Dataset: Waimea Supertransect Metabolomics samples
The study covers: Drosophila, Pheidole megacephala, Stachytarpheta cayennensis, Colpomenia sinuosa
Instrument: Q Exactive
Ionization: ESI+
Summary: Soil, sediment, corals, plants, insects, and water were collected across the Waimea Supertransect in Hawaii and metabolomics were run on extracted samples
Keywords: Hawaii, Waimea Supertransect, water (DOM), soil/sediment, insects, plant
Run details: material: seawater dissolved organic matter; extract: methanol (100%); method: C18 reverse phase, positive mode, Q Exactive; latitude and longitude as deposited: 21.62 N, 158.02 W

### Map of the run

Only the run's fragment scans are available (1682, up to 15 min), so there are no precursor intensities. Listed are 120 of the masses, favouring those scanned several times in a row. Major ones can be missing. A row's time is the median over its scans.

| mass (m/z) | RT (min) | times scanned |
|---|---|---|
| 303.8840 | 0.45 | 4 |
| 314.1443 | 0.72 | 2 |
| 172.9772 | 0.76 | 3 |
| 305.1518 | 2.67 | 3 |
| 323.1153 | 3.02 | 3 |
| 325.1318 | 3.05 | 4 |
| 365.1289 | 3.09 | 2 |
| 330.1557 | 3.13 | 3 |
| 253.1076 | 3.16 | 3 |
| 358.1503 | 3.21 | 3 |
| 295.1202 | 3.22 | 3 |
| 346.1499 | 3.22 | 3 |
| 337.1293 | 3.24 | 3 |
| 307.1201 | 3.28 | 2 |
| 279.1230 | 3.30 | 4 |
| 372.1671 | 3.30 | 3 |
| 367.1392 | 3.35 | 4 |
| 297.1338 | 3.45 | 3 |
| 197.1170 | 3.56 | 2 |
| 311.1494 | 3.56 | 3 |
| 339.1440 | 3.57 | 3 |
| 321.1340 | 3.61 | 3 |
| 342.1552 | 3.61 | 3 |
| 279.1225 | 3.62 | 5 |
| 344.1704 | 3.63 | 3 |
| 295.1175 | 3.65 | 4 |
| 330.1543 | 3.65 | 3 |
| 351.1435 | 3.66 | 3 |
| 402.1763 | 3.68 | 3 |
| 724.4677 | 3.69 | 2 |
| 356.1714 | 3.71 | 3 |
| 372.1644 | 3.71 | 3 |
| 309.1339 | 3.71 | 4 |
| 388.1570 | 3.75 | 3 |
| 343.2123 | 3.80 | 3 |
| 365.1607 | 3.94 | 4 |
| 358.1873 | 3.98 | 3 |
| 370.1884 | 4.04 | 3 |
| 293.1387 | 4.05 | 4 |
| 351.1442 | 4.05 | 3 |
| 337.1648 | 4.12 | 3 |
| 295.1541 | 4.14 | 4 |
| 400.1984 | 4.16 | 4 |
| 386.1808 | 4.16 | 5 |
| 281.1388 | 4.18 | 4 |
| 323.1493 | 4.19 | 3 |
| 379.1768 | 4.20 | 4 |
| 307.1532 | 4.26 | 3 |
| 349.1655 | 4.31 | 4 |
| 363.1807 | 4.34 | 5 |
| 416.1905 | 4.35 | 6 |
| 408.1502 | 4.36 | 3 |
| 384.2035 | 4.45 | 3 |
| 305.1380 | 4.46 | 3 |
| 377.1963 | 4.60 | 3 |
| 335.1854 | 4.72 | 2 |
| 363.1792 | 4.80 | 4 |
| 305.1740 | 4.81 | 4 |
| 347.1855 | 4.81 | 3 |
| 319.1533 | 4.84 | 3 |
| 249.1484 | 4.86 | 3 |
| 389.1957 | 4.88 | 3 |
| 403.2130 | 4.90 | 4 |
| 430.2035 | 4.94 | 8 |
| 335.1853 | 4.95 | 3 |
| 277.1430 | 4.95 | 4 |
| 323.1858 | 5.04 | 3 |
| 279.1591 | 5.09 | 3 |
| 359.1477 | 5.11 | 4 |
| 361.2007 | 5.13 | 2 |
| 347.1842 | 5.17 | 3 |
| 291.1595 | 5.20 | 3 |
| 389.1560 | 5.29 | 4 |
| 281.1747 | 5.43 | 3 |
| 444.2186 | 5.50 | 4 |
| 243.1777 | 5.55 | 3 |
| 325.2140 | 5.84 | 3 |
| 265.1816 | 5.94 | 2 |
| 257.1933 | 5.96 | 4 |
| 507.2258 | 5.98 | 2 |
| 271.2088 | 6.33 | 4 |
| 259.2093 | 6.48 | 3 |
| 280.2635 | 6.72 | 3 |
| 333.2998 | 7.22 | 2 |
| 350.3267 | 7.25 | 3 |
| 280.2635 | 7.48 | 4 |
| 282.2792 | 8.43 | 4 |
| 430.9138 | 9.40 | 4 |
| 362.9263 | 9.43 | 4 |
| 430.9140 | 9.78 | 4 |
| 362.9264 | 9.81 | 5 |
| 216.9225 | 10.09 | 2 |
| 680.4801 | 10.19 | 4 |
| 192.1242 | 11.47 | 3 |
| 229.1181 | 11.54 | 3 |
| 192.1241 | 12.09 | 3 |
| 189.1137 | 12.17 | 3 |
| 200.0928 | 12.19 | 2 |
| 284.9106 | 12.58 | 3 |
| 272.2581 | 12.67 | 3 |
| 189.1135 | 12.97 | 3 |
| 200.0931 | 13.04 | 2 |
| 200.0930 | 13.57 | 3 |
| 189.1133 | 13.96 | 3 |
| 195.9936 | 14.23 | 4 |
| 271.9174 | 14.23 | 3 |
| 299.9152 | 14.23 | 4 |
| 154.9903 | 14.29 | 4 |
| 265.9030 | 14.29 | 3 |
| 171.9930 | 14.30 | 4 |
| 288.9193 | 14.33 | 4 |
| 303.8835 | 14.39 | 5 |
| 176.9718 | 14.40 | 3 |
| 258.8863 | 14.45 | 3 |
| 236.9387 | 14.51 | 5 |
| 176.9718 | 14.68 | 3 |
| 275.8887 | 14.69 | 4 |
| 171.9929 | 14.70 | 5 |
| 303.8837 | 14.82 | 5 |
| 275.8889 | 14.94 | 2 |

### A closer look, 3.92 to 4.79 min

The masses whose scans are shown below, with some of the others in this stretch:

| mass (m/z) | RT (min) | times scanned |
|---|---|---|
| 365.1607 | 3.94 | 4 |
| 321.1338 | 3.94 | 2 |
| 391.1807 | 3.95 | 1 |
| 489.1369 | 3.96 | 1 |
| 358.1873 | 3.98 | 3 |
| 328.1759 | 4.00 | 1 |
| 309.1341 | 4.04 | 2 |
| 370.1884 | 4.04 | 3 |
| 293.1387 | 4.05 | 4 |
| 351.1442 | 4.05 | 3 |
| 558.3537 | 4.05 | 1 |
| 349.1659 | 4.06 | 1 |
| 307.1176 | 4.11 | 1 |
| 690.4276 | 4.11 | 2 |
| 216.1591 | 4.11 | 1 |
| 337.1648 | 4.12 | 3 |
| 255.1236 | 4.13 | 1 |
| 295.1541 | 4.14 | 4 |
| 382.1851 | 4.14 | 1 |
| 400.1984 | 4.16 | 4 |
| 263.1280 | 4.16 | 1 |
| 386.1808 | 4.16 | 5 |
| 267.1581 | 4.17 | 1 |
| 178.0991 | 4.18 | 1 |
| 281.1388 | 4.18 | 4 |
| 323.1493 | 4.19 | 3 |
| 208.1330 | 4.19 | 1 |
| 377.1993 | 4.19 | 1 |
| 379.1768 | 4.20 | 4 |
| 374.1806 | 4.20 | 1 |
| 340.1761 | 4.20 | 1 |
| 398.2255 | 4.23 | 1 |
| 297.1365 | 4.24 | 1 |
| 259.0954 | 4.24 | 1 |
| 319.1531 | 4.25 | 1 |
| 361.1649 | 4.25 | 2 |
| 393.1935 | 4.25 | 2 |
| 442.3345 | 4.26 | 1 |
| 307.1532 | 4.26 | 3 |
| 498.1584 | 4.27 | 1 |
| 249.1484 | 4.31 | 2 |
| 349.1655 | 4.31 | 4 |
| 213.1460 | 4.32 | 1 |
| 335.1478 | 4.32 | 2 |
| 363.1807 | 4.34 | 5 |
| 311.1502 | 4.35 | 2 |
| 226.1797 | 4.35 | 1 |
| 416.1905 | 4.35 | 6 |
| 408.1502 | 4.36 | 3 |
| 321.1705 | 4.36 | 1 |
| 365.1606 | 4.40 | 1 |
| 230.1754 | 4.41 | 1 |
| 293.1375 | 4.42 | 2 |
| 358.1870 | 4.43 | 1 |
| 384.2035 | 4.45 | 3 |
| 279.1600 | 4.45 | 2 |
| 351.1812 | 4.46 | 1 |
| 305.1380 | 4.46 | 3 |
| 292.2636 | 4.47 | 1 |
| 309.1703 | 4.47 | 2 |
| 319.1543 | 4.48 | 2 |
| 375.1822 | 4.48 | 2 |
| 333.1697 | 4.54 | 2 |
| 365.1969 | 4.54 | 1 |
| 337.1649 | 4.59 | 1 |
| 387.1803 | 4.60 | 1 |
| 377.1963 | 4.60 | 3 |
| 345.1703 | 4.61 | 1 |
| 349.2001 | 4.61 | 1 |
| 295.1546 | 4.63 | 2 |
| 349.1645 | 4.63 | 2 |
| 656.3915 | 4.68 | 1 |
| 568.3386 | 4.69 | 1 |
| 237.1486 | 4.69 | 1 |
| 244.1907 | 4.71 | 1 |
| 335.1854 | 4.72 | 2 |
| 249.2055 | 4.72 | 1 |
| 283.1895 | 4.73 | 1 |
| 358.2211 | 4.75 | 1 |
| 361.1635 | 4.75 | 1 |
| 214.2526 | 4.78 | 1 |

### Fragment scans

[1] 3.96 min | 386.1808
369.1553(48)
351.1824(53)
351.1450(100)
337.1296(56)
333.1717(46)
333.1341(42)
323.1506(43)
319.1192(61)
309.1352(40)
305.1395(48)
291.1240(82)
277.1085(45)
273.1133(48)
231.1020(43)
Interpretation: Ion C18H28NO8+, likely [M+NH4]+ of C18H24O8; structure open. Estimated probability 0.97.
Peak formulas, by exact mass: 273.1133: C16H17O4+ | 277.1085: C15H17O5+ | 291.1240: C16H19O5+ | 305.1395: C17H21O5+ | 309.1352: C16H21O6+ | 319.1192: C17H19O6+ | 323.1506: C17H23O6+ | 333.1341: C18H21O6+ | 337.1296: C17H21O7+ | 351.1450: C18H23O7+ | 369.1553: C18H25O8+

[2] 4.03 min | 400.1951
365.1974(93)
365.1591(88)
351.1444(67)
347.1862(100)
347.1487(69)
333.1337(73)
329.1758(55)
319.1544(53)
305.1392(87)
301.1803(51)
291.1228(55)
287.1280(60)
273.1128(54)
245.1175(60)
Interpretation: Ion C19H30NO8+, likely [M+NH4]+ of C19H26O8; structure open. Estimated probability 0.97.
Peak formulas, by exact mass: 273.1128: C16H17O4+ | 287.1280: C17H19O4+ | 291.1228: C16H19O5+ | 305.1392: C17H21O5+ | 319.1544: C18H23O5+ | 333.1337: C18H21O6+ | 347.1487: C19H23O6+ | 351.1444: C18H23O7+ | 365.1591: C19H25O7+

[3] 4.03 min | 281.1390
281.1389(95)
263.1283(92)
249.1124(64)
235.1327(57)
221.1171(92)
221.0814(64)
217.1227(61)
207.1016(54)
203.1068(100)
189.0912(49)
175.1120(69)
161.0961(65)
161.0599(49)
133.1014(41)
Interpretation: Composition C15H21O5+; not identified further. Estimated probability 1.00.
Peak formulas, by exact mass: 133.1014: C10H13+ | 161.0599: C10H9O2+ | 161.0961: C11H13O+ | 175.1120: C12H15O+ | 189.0912: C12H13O2+ | 203.1068: C13H15O2+ | 207.1016: C12H15O3+ | 217.1227: C14H17O2+ | 221.0814: C12H13O4+ | 221.1171: C13H17O3+ | 235.1327: C14H19O3+ | 249.1124: C14H17O4+ | 263.1283: C15H19O4+ | 281.1389: precursor

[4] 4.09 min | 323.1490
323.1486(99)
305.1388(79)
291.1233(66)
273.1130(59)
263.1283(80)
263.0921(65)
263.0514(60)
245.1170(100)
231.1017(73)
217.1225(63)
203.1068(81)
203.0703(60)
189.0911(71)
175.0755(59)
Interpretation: Ion C17H23O6+, likely [M+H]+ of C17H22O6; structure open. Estimated probability 0.87.
Peak formulas, by exact mass: 175.0755: C11H11O2+ | 189.0911: C12H13O2+ | 203.0703: C12H11O3+ | 203.1068: C13H15O2+ | 217.1225: C14H17O2+ | 231.1017: C14H15O3+ | 245.1170: C15H17O3+ | 263.0921: C14H15O5+ | 263.1283: C15H19O4+ | 273.1130: C16H17O4+ | 291.1233: C16H19O5+ | 305.1388: C17H21O5+ | 323.1486: precursor

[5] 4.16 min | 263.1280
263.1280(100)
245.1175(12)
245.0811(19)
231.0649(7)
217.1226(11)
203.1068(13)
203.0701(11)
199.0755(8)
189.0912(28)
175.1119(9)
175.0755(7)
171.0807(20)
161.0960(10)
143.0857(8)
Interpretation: Composition C15H19O4+; not identified further. Estimated probability 1.00.
Peak formulas, by exact mass: 143.0857: C11H11+ | 161.0960: C11H13O+ | 171.0807: C12H11O+ | 175.0755: C11H11O2+ | 175.1119: C12H15O+ | 189.0912: C12H13O2+ | 199.0755: C13H11O2+ | 203.0701: C12H11O3+ | 203.1068: C13H15O2+ | 217.1226: C14H17O2+ | 245.1175: C15H17O3+ | 263.1280: precursor

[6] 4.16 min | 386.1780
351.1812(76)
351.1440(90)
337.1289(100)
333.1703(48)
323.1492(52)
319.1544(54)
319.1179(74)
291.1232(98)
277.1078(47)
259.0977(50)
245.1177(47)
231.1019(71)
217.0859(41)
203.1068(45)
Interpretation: Ion C18H28NO8+, likely [M+NH4]+ of C18H24O8; structure open. Estimated probability 0.97.
Peak formulas, by exact mass: 203.1068: C13H15O2+ | 245.1177: C15H17O3+ | 259.0977: C15H15O4+ | 277.1078: C15H17O5+ | 291.1232: C16H19O5+ | 319.1179: C17H19O6+ | 323.1492: C17H23O6+ | 337.1289: C17H21O7+ | 351.1440: C18H23O7+

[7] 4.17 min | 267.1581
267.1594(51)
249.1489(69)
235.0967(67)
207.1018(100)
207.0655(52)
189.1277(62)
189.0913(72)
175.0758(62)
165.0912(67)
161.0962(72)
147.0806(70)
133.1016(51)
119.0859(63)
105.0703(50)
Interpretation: Composition C15H23O4+; not identified further. Estimated probability 1.00.
Peak formulas, by exact mass: 105.0703: C8H9+ | 119.0859: C9H11+ | 133.1016: C10H13+ | 147.0806: C10H11O+ | 161.0962: C11H13O+ | 165.0912: C10H13O2+ | 189.0913: C12H13O2+ | 189.1277: C13H17O+ | 207.1018: C12H15O3+ | 249.1489: C15H21O3+ | 267.1594: precursor

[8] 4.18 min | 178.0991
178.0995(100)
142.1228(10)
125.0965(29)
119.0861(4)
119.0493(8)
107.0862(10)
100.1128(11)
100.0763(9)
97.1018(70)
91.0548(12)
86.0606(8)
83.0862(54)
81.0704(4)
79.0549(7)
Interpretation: [M+H]+ of C8H16ClNO; best candidate, uncertain: 8-chlorooctanamide, NC(=O)CCCCCCCCl. Estimated probability 0.63. Likely class: Fatty Acyls.
Peak formulas, by exact mass: 79.0549: C6H7+ | 81.0704: C6H9+ | 83.0862: C6H11+ | 86.0606: C4H8NO+ | 97.1018: C7H13+ | 100.0763: C5H10NO+ | 100.1128: C6H14N+ | 142.1228: C8H16NO+ | 178.0995: precursor
Possible structures for C8H16ClNO [M+H]+ (probability): 8-chlorooctanamide, NC(=O)CCCCCCCCl: 63% | not listed: 37%

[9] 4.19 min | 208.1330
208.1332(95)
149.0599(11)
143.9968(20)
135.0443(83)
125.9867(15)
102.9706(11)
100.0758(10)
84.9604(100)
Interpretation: Composition C12H18NO2+; not identified further.

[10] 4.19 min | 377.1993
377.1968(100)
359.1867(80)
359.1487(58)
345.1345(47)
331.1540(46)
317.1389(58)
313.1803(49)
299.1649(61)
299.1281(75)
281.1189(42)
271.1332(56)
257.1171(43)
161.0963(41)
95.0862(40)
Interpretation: Composition C21H29O6+; not identified further. Estimated probability 1.00. Likely class: Prenol lipids.
Peak formulas, by exact mass: 95.0862: C7H11+ | 161.0963: C11H13O+ | 257.1171: C16H17O3+ | 271.1332: C17H19O3+ | 281.1189: C18H17O3+ | 299.1281: C18H19O4+ | 299.1649: C19H23O3+ | 313.1803: C20H25O3+ | 317.1389: C18H21O5+ | 331.1540: C19H23O5+ | 359.1867: C21H27O5+ | 377.1968: precursor

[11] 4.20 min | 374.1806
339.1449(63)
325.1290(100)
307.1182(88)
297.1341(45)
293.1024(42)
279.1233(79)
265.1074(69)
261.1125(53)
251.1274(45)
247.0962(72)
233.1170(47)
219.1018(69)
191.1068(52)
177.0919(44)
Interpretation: Ion C17H28NO8+, likely [M+NH4]+ of C17H24O8; structure open. Estimated probability 0.96.
Peak formulas, by exact mass: 177.0919: C11H13O2+ | 191.1068: C12H15O2+ | 233.1170: C14H17O3+ | 247.0962: C14H15O4+ | 251.1274: C14H19O4+ | 261.1125: C15H17O4+ | 265.1074: C14H17O5+ | 279.1233: C15H19O5+ | 293.1024: C15H17O6+ | 297.1341: C15H21O6+ | 307.1182: C16H19O6+ | 325.1290: C16H21O7+ | 339.1449: C17H23O7+

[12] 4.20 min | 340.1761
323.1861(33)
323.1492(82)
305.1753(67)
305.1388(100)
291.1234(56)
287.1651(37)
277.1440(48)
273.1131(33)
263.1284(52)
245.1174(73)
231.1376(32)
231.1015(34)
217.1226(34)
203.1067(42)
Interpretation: Comes out with scan 4, and together they fit one molecule, C17H22O6, as [M+H]+ there and [M+NH4]+ here. The ion is then C17H26NO6+.
Peak formulas, by exact mass: 203.1067: C13H15O2+ | 217.1226: C14H17O2+ | 231.1015: C14H15O3+ | 231.1376: C15H19O2+ | 245.1174: C15H17O3+ | 263.1284: C15H19O4+ | 273.1131: C16H17O4+ | 277.1440: C16H21O4+ | 291.1234: C16H19O5+ | 305.1388: C17H21O5+ | 323.1492: C17H23O6+

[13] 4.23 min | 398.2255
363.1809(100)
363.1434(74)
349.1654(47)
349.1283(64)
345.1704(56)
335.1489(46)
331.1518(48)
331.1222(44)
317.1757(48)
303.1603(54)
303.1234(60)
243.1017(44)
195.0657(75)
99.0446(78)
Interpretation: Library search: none. Formula: undetermined.

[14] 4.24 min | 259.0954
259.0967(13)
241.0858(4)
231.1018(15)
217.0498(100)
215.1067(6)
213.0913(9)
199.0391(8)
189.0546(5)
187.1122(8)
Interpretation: Composition C15H15O4+; not identified further. Estimated probability 1.00.
Peak formulas, by exact mass: 187.1122: C13H15O+ | 189.0546: C11H9O3+ | 199.0391: C12H7O3+ | 213.0913: C14H13O2+ | 215.1067: C14H15O2+ | 217.0498: C12H9O4+ | 231.1018: C14H15O3+ | 241.0858: C15H13O3+ | 259.0967: precursor

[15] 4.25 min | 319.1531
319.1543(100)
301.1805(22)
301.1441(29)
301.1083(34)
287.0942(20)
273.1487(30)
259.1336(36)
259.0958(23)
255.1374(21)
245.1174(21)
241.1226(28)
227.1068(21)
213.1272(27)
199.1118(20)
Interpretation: Composition C18H23O5+; not identified further. Estimated probability 0.95.
Peak formulas, by exact mass: 199.1118: C14H15O+ | 213.1272: C15H17O+ | 227.1068: C15H15O2+ | 241.1226: C16H17O2+ | 245.1174: C15H17O3+ | 255.1374: C17H19O2+ | 259.0958: C15H15O4+ | 259.1336: C16H19O3+ | 273.1487: C17H21O3+ | 301.1441: C18H21O4+ | 319.1543: precursor

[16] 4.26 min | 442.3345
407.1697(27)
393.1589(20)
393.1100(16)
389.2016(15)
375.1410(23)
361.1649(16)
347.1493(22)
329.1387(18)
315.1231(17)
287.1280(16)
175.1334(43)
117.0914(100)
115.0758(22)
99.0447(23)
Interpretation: Likely PPG (7), CC(O)COC(C)COC(C)COC(C)COC(C)COC(C)COC(C)CO or a close isomer (C21H44O8, [M+NH4]+). Some main peaks are unassigned, so the spectrum may be mixed.

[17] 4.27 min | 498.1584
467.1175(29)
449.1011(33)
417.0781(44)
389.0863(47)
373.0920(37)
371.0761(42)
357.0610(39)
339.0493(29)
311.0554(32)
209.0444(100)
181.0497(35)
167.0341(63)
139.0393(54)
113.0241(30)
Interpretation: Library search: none. Tentative formulas, best first: C20H29NNaO12+, score 0.21. Mass differences fit CH5N to 467.1175. Small ions: 113.0241 C5H5O3+.

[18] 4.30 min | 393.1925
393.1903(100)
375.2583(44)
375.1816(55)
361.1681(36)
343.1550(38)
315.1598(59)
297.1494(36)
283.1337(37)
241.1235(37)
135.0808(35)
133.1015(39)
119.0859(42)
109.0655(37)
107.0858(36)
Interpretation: Best ion formula, uncertain: C21H29O7+. Estimated probability 0.60.
Peak formulas, by exact mass: 107.0858: C8H11+ | 109.0655: C7H9O+ | 119.0859: C9H11+ | 133.1015: C10H13+ | 135.0808: C9H11O+ | 241.1235: C16H17O2+ | 283.1337: C18H19O3+ | 297.1494: C19H21O3+ | 315.1598: C19H23O4+ | 343.1550: C20H23O5+ | 361.1681: C20H25O6+ | 375.1816: C21H27O6+ | 393.1903: precursor

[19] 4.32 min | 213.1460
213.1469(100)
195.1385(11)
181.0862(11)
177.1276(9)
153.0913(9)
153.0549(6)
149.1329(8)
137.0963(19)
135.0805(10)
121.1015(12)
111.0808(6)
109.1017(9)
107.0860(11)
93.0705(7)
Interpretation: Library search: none. Formula: undetermined.

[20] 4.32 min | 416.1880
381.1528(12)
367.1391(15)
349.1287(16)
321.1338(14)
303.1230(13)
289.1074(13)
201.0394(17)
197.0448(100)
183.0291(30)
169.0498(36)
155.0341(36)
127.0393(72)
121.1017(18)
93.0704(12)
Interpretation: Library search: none. Tentative formulas, best first: C17H31NNaO9+, score 0.11. Mass differences fit H2O + NH3 to 381.1528. Small ions: 121.1017 C9H13+, 93.0704 C7H9+.

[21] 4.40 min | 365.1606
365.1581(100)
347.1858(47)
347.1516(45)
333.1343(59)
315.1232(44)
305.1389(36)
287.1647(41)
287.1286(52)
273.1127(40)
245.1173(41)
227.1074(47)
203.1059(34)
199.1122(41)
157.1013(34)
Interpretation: Ion C19H25O7+, likely [M+H]+ of C19H24O7; structure open. Estimated probability 0.71.
Peak formulas, by exact mass: 157.1013: C12H13+ | 199.1122: C14H15O+ | 203.1059: C13H15O2+ | 227.1074: C15H15O2+ | 245.1173: C15H17O3+ | 273.1127: C16H17O4+ | 287.1286: C17H19O4+ | 287.1647: C18H23O3+ | 305.1389: C17H21O5+ | 315.1232: C18H19O5+ | 333.1343: C18H21O6+ | 347.1516: C19H23O6+ | 365.1581: precursor

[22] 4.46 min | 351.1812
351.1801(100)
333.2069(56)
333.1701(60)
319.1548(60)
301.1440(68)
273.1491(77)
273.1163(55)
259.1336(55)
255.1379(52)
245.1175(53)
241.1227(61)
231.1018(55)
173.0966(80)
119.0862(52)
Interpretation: Ion C19H27O6+, likely [M+H]+ of C19H26O6; structure open. Estimated probability 0.72.
Peak formulas, by exact mass: 119.0862: C9H11+ | 173.0966: C12H13O+ | 231.1018: C14H15O3+ | 241.1227: C16H17O2+ | 245.1175: C15H17O3+ | 255.1379: C17H19O2+ | 259.1336: C16H19O3+ | 273.1491: C17H21O3+ | 301.1440: C18H21O4+ | 319.1548: C18H23O5+ | 333.1701: C19H25O5+ | 351.1801: precursor

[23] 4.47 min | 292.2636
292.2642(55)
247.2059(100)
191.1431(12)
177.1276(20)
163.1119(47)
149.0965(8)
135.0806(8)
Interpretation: Composition C19H34NO+; not identified further. Estimated probability 1.00. Likely class: Benzene and substituted derivatives.
Peak formulas, by exact mass: 135.0806: C9H11O+ | 149.0965: C10H13O+ | 163.1119: C11H15O+ | 177.1276: C12H17O+ | 191.1431: C13H19O+ | 247.2059: C17H27O+ | 292.2642: precursor

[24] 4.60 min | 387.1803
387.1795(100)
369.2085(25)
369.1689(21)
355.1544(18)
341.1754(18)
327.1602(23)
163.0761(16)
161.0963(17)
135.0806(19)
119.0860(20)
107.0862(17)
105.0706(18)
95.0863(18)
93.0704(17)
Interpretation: Best ion formula, uncertain: C22H27O6+. Estimated probability 0.90.
Peak formulas, by exact mass: 93.0704: C7H9+ | 95.0863: C7H11+ | 105.0706: C8H9+ | 107.0862: C8H11+ | 119.0860: C9H11+ | 135.0806: C9H11O+ | 161.0963: C11H13O+ | 163.0761: C10H11O2+ | 327.1602: C20H23O4+ | 341.1754: C21H25O4+ | 355.1544: C21H23O5+ | 369.1689: C22H25O5+ | 387.1795: precursor

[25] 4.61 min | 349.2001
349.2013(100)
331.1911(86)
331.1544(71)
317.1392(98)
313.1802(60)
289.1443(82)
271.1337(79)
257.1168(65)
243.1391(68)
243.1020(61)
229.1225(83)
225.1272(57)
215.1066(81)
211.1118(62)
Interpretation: Composition C20H29O5+; not identified further. Estimated probability 1.00.
Peak formulas, by exact mass: 215.1066: C14H15O2+ | 229.1225: C15H17O2+ | 243.1391: C16H19O2+ | 271.1337: C17H19O3+ | 289.1443: C17H21O4+ | 313.1802: C20H25O3+ | 331.1911: C20H27O4+ | 349.2013: precursor

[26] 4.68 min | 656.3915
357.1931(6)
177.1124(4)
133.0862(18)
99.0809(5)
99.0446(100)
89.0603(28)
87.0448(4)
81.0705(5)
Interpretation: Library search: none. Tentative formulas, best first: C34H59NO9P+, score 0.21. Small ions: 89.0603 C4H9O2+, 81.0705 C6H9+. Commonly read as 89.0603 (polyethylene glycol unit), though other structures fit.

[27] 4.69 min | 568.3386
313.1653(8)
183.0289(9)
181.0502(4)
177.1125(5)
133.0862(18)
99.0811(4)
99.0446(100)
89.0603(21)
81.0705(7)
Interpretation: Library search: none. Tentative formulas, best first: C30H51NO7P+, score 0.32. Small ions: 89.0603 C4H9O2+, 81.0705 C6H9+. Commonly read as 89.0603 (polyethylene glycol unit), though other structures fit.

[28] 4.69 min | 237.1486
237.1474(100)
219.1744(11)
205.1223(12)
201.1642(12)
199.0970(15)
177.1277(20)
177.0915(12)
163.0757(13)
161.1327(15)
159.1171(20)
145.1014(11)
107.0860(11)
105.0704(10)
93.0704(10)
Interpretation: Best ion formula, uncertain: C14H21O3+. Estimated probability 0.73.
Peak formulas, by exact mass: 93.0704: C7H9+ | 105.0704: C8H9+ | 107.0860: C8H11+ | 145.1014: C11H13+ | 159.1171: C12H15+ | 161.1327: C12H17+ | 163.0757: C10H11O2+ | 177.0915: C11H13O2+ | 177.1277: C12H17O+ | 205.1223: C13H17O2+ | 237.1474: precursor

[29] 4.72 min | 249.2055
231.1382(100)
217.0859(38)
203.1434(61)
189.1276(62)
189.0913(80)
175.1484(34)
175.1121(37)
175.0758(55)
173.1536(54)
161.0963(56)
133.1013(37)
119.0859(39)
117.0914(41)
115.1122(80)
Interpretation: Best ion formula, uncertain: C13H29O4+. A better scan would help confirm this. Some main peaks are unassigned, so the spectrum may be mixed.

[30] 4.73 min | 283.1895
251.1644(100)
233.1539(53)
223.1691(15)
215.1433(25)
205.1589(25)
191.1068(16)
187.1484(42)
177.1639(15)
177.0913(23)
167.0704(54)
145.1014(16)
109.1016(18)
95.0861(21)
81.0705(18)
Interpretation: Ion C16H27O4+, likely [M+H]+ of C16H26O4; structure open. Estimated probability 0.79.
Peak formulas, by exact mass: 81.0705: C6H9+ | 95.0861: C7H11+ | 109.1016: C8H13+ | 145.1014: C11H13+ | 167.0704: C9H11O3+ | 177.1639: C13H21+ | 187.1484: C14H19+ | 205.1589: C14H21O+ | 215.1433: C15H19O+ | 223.1691: C14H23O2+ | 233.1539: C15H21O2+ | 251.1644: C15H23O3+

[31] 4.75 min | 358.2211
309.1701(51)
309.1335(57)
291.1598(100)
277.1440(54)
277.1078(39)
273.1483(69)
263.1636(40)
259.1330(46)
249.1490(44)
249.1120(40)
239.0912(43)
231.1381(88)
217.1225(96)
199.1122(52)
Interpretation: Ion C18H32NO6+, likely [M+NH4]+ of C18H28O6; structure open. Estimated probability 0.99.
Peak formulas, by exact mass: 231.1381: C15H19O2+ | 249.1490: C15H21O3+ | 259.1330: C16H19O3+ | 263.1636: C16H23O3+ | 273.1483: C17H21O3+ | 277.1440: C16H21O4+ | 291.1598: C17H23O4+ | 309.1701: C17H25O5+

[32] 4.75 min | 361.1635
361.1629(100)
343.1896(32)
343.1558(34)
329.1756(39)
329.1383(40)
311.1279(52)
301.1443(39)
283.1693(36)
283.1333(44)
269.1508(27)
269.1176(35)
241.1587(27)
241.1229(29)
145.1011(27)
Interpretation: Ion C20H25O6+, likely [M+H]+ of C20H24O6; structure open. Estimated probability 0.72.
Peak formulas, by exact mass: 145.1011: C11H13+ | 241.1229: C16H17O2+ | 241.1587: C17H21O+ | 269.1176: C17H17O3+ | 283.1333: C18H19O3+ | 283.1693: C19H23O2+ | 301.1443: C18H21O4+ | 311.1279: C19H19O4+ | 329.1383: C19H21O5+ | 343.1558: C20H23O5+ | 361.1629: precursor
Possible structures for C20H24O6 [M+H]+ (probability): Gibberellin A3 methyl ester, C=C1CC23CC1(O)CCC2C12C=CC(O)C(C)(C(=O)O1)C2C3C(=O)OC: 20% | C=C1CC23CC1(O)CCC2C12CC4OC4C(C)(C(=O)O1)C2C3C(=O)OC: 11% | not listed: 69%

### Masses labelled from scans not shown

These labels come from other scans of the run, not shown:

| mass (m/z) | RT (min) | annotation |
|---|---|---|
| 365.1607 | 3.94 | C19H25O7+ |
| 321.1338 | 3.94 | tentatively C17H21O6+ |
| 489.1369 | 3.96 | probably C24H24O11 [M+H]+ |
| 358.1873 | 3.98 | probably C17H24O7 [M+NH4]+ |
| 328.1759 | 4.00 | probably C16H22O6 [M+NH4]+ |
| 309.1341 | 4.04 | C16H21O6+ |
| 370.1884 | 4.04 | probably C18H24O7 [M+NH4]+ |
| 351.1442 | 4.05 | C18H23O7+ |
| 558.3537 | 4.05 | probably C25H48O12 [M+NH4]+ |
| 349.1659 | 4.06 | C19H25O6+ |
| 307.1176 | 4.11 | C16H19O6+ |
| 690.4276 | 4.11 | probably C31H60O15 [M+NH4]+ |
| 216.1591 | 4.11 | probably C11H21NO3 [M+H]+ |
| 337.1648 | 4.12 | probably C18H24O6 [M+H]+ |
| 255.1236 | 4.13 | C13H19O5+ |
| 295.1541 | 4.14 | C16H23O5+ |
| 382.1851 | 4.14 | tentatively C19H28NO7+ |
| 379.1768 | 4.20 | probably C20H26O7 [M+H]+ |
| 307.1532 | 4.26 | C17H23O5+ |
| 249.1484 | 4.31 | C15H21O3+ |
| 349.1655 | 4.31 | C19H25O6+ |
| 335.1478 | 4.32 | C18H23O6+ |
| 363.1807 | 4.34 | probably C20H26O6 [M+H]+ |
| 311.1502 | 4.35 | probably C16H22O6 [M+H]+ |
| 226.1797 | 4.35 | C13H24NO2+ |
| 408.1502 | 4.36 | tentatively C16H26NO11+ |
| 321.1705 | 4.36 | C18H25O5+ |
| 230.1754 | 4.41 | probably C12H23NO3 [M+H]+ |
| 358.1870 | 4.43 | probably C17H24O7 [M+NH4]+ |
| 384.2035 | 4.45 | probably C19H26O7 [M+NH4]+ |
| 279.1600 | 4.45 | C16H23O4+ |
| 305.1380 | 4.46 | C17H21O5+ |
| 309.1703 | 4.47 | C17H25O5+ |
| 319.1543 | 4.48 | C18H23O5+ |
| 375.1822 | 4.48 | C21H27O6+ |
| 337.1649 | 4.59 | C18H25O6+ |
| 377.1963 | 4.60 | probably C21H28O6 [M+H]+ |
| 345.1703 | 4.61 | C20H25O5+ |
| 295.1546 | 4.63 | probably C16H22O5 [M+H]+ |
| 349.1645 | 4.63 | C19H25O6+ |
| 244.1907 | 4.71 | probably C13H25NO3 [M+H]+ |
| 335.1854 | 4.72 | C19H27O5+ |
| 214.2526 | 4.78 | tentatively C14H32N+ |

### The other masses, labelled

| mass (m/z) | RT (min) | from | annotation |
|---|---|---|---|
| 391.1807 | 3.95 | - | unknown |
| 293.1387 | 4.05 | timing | probably [M+H-H2O]+ of the molecule that gives 328.1759 (C16H22O6) |
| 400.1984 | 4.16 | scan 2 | probably C19H26O8 [M+NH4]+ |
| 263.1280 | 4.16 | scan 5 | C15H19O4+ |
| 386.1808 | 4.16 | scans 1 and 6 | probably C18H24O8 [M+NH4]+ |
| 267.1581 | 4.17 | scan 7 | C15H23O4+ |
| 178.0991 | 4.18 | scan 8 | tentatively 8-chlorooctanamide, C8H16ClNO [M+H]+ |
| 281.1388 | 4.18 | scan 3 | C15H21O5+ |
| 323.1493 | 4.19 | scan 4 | probably C17H22O6 [M+H]+ |
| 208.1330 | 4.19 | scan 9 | probably C12H18NO2+ |
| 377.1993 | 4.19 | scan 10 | C21H29O6+ |
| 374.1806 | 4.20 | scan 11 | probably C17H24O8 [M+NH4]+ |
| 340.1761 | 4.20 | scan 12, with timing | probably [M+NH4]+ of the molecule that gives 323.1493 (C17H22O6) |
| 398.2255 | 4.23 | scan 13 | unknown |
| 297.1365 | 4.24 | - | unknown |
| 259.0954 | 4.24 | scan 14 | C15H15O4+ |
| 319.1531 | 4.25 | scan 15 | C18H23O5+ |
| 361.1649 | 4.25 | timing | probably [M+H-H2O]+ of the molecule that gives 379.1768 (C20H26O7) |
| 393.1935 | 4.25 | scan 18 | tentatively C21H29O7+ |
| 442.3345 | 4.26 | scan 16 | likely PPG (7) or an isomer, C21H44O8 [M+NH4]+ (the spectrum may be mixed), usually a lab contaminant |
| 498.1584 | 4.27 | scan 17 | unknown |
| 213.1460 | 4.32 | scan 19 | unknown |
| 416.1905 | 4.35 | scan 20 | unknown |
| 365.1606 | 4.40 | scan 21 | probably C19H24O7 [M+H]+ |
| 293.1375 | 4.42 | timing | probably [M+H-H2O]+ of the molecule that gives 311.1502 (C16H22O6) |
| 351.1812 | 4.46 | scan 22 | probably C19H26O6 [M+H]+ |
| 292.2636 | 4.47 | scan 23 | C19H34NO+ |
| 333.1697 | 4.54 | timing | probably [M+H-H2O]+ of the molecule that gives 351.1812 (C19H26O6) |
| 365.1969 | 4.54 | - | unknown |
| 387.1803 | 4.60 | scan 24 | tentatively C22H27O6+ |
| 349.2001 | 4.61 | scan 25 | C20H29O5+ |
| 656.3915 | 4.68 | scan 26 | unknown |
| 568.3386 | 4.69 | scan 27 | unknown |
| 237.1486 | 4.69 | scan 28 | tentatively C14H21O3+ |
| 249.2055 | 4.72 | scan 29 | tentatively C13H29O4+ (the spectrum may be mixed) |
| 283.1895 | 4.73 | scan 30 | probably C16H26O4 [M+H]+ |
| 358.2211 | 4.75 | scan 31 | probably C18H28O6 [M+NH4]+ |
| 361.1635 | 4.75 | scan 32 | probably C20H24O6 [M+H]+ |

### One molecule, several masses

- At 4.00 min, 2 masses probably come from one molecule, C16H22O6: 328.1759 [M+NH4]+ and 293.1387 [M+H-H2O]+.
- At 4.19 min, 2 masses probably come from one molecule, C17H22O6: 323.1493 [M+H]+ and 340.1761 [M+NH4]+.
- At 4.20 min, 2 masses probably come from one molecule, C20H26O7: 379.1768 [M+H]+ and 361.1649 [M+H-H2O]+.
- At 4.35 min, 2 masses probably come from one molecule, C16H22O6: 311.1502 [M+H]+ and 293.1375 [M+H-H2O]+.
- At 4.46 min, 2 masses probably come from one molecule, C19H26O6: 351.1812 [M+H]+ and 333.1697 [M+H-H2O]+.